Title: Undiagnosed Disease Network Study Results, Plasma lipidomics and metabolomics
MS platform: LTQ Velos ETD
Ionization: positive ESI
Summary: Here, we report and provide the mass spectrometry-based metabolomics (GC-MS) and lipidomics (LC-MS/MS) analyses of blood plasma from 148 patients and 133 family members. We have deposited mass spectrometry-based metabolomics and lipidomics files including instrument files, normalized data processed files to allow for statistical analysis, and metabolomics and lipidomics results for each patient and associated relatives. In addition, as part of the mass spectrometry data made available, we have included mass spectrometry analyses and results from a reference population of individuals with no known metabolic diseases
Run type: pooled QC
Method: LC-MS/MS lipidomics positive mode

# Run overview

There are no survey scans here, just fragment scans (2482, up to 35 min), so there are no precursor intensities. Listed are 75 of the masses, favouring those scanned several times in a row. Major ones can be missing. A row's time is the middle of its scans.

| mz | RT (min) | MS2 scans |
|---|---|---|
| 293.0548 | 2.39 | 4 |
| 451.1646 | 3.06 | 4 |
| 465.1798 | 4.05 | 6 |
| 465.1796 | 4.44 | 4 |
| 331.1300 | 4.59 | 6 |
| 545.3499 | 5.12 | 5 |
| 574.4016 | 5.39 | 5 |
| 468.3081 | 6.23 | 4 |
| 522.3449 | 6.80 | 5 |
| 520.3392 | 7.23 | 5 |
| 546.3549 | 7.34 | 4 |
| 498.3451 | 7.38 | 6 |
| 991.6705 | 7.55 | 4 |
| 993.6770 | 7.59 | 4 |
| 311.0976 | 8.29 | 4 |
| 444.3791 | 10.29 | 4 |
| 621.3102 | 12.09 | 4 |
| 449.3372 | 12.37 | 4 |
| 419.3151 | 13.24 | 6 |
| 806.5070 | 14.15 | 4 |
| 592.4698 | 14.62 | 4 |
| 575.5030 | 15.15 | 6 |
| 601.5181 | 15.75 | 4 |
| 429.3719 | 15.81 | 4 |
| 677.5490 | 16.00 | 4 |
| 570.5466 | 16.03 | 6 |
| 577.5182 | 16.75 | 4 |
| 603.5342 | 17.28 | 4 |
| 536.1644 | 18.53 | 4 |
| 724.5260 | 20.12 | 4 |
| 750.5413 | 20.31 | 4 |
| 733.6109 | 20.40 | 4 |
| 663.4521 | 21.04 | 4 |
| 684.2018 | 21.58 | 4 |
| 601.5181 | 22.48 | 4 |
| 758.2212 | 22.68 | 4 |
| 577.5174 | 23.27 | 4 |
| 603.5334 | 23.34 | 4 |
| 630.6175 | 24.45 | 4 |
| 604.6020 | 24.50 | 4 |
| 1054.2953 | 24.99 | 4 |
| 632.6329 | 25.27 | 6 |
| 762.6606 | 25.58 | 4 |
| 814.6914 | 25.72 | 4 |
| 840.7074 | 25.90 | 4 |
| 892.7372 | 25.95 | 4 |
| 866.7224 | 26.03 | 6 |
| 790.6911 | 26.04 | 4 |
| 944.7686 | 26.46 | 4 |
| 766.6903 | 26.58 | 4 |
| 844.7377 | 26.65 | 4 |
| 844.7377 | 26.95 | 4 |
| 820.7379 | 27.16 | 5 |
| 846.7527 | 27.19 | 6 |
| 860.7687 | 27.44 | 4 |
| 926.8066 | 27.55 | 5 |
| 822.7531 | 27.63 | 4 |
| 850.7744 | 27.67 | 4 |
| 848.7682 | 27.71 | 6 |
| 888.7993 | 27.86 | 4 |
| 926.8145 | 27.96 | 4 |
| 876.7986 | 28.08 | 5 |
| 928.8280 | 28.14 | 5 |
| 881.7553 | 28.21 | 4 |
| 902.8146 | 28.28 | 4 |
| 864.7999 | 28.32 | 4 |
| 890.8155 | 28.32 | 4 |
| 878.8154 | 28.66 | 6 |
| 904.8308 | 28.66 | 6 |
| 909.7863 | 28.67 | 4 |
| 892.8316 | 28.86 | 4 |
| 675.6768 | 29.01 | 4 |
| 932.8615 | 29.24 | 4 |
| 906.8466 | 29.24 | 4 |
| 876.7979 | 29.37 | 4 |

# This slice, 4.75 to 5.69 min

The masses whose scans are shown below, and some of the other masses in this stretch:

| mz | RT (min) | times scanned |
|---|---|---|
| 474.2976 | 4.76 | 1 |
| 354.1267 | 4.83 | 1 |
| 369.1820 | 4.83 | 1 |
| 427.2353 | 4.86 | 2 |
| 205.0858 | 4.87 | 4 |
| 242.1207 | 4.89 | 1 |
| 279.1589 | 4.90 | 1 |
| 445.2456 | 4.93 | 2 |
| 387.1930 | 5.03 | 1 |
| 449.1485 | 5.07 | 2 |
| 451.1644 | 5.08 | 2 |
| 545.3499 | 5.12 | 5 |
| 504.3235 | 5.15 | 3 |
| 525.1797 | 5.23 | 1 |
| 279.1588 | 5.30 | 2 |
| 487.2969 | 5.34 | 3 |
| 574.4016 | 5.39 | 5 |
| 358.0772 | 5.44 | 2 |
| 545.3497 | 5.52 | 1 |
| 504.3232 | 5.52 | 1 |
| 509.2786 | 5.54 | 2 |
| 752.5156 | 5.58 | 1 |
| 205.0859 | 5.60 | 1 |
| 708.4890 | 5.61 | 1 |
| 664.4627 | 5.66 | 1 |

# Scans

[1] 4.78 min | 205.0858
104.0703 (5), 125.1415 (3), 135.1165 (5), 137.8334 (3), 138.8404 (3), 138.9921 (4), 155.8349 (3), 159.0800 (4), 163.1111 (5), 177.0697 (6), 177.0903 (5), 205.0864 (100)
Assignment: Best ion formula, uncertain: C12H13O3+. A better scan would help confirm this.

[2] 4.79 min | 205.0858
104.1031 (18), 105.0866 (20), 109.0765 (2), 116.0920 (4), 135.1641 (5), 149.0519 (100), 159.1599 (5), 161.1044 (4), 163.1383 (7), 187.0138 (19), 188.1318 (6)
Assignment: Ion formula C12H13O3+; adduct and structure open. A better scan would help confirm this. Much of the strong signal is not assigned to this ion.

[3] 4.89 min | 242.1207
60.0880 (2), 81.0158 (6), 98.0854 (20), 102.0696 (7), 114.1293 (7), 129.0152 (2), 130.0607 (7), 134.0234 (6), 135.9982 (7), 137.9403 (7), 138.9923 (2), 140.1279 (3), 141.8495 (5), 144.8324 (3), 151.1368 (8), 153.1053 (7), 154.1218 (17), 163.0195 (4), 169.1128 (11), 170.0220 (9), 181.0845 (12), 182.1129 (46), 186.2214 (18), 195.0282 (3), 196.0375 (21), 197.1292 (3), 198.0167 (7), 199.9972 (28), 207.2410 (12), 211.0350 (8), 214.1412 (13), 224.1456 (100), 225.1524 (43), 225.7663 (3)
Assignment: Best ion formula, uncertain: C12H20NO2S+. A better scan would help confirm this. Much of the strong signal is not assigned to this ion.

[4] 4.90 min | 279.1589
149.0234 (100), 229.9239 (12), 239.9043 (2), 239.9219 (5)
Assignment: Likely formula C16H22O4 ([M+H]+, ion C16H23O4+). A better scan would help confirm this. (p = 0.80).
Candidates for C16H22O4 [M+H]+, with the chance of each: Dibutyl phthalate, CCCCOC(=O)c1ccccc1C(=O)OCCCC 0.29; Diisobutyl phthalate, CC(C)COC(=O)c1ccccc1C(=O)OCC(C)C 0.07; Octyl hydrogen phthalate, CCCCCCCCOC(=O)c1ccccc1C(=O)O 0.06; something else 0.58
Fragment ions: 149.0234: C8H5O3+

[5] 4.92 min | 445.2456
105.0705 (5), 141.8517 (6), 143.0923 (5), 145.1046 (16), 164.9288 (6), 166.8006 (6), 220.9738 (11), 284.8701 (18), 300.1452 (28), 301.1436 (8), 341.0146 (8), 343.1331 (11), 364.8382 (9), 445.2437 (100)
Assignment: Low-mass fragments fit 143.0923 C5H11N4O+, 105.0705 C8H9+.

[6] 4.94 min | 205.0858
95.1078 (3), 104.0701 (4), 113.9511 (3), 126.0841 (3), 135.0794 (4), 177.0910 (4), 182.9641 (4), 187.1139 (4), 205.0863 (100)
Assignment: Best ion formula, uncertain: C12H13O3+. A better scan would help confirm this.

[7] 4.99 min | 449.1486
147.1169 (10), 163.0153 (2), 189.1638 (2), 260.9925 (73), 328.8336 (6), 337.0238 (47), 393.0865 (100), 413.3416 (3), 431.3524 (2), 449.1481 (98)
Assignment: Precursor loses C4H8 to 393.0865. Candidate ion formulas, none certain: C20H25N4O6S+, score 0.61. Top candidate: [M+H]+ of C20H24N4O6S. Assuming C20H25N4O6S+: peaks explained: 393.0865 C16H17N4O6S+, 337.0238 C12H9N4O6S+, 260.9925 C6H5N4O6S+, 147.1169 C11H15+.

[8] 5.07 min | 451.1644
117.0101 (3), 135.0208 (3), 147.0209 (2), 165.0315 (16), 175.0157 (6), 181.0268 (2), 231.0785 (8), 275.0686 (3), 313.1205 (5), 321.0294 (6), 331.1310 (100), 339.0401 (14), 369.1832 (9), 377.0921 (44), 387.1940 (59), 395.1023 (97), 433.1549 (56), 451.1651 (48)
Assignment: Precursor loses H2O to 433.1549, C4H8 to 395.1023. Candidate ion formulas, none certain: C19H33O8P2+, score 0.45.

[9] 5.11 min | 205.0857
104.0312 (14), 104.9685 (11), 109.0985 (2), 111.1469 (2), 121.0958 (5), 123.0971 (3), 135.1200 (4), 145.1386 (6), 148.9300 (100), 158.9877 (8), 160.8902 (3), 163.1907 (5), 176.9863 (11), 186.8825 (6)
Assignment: Best ion formula, uncertain: C12H13O3+. A better scan would help confirm this. Much of the strong signal is not assigned to this ion.

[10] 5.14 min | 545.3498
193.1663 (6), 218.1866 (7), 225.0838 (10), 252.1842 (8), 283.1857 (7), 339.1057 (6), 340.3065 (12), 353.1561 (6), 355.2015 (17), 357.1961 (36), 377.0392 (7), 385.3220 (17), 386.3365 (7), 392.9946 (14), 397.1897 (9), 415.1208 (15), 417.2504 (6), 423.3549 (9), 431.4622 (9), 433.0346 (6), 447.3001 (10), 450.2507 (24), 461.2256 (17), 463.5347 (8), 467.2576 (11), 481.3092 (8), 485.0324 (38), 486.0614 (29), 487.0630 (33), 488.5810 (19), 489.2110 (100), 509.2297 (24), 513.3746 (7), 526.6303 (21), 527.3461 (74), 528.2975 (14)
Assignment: Best ion formula, uncertain: C31H50N2O4P+. This ion alone may not settle the call. Much of the strong signal is not assigned to this ion.

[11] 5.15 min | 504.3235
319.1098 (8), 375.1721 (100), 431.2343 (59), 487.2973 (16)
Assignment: Best ion formula, uncertain: C29H47NO4P+. (p = 0.59).
Candidates for C29H43O4P [M+NH4]+, with the chance of each: CC(C)(C)c1cc2c(c(C(C)(C)C)c1)OP(=O)(O)Oc1c(cc(C(C)(C)C)cc1C(C)(C)C)C2 0.47; something else 0.53
Fragment ions: 487.2973: C29H44O4P+ (loss of NH3); 431.2343: C25H36O4P+ (loss of C4H11N); 375.1721: C21H28O4P+; 319.1098: C17H20O4P+

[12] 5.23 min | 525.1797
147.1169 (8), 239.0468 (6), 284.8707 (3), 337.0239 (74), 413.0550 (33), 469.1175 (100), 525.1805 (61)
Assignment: Likely formula C25H34O8P2 ([M+H]+, ion C25H35O8P2+). (p = 0.71).
Candidates for C25H34O8P2 [M+H]+, with the chance of each: CC(C)(C)c1ccc(OP2(=O)OCC3(CO2)COP(=O)(Oc2ccc(C(C)(C)C)cc2)OC3)cc1 (in silico) 0.12; CC(C)(C)c1ccccc1OP1(=O)OCC2(CO1)COP(=O)(Oc1ccccc1C(C)(C)C)OC2 (in silico) 0.05; something else 0.83
Fragment ions: 525.1805: C25H35O8P2+ (precursor); 469.1175: C21H27O8P2+ (loss of C4H8); 413.0550: C17H19O8P2+; 337.0239: C11H15O8P2+; 239.0468: C11H12O4P+; 147.1169: C11H15+

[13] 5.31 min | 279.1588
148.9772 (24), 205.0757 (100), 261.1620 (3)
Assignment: Ion formula C16H23O4+; adduct and structure open. A better scan would help confirm this. Much of the strong signal is not assigned to this ion.

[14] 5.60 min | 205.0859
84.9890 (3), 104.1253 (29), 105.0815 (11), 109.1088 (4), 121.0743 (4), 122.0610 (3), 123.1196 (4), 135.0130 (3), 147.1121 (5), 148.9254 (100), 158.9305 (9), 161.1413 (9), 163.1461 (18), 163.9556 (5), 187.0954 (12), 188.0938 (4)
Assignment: Best ion formula, uncertain: C12H13O3+. A better scan would help confirm this. Much of the strong signal is not assigned to this ion.

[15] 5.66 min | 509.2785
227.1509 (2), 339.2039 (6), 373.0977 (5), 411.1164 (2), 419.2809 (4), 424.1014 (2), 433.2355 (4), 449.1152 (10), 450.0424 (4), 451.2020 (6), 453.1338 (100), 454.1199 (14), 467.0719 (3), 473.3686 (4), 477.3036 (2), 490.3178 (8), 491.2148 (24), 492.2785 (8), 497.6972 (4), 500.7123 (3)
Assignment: Best ion formula, uncertain: C29H43NaO4P+. This ion alone may not settle the call.

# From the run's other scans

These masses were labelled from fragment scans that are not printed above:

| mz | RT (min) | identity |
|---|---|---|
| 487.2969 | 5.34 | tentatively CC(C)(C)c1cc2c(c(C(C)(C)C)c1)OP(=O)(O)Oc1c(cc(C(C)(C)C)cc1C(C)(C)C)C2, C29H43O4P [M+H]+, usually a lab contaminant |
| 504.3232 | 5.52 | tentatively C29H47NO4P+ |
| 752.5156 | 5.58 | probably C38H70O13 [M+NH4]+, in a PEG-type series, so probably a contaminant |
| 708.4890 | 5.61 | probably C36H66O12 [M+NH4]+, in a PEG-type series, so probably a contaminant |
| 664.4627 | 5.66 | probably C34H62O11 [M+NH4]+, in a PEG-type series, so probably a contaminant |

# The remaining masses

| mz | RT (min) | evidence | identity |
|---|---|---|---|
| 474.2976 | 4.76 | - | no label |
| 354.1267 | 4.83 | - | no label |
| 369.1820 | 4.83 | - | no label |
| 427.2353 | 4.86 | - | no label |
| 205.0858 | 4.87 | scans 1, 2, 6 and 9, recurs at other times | tentatively C12H13O3+ (perhaps background, or a peak's tail) |
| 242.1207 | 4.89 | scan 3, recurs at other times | tentatively C12H20NO2S+ (the spectrum may be mixed) (perhaps background, or a peak's tail) |
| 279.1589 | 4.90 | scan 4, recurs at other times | probably C16H22O4 [M+H]+ (perhaps background, or a peak's tail) |
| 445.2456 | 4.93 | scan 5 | no label |
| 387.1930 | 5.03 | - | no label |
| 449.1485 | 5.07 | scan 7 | no label |
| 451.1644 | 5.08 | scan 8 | no label |
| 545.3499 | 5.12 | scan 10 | tentatively C31H50N2O4P+ (the spectrum may be mixed) |
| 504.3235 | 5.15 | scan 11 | tentatively C29H47NO4P+ |
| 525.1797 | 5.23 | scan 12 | probably C25H34O8P2 [M+H]+ |
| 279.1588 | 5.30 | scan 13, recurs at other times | probably C16H23O4+ (the spectrum may be mixed) (perhaps background, or a peak's tail) |
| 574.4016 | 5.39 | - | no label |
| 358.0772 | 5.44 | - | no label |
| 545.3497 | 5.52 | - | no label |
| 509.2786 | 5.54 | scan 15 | tentatively C29H43NaO4P+ |
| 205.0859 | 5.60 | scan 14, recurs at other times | tentatively C12H13O3+ (the spectrum may be mixed) (perhaps background, or a peak's tail) |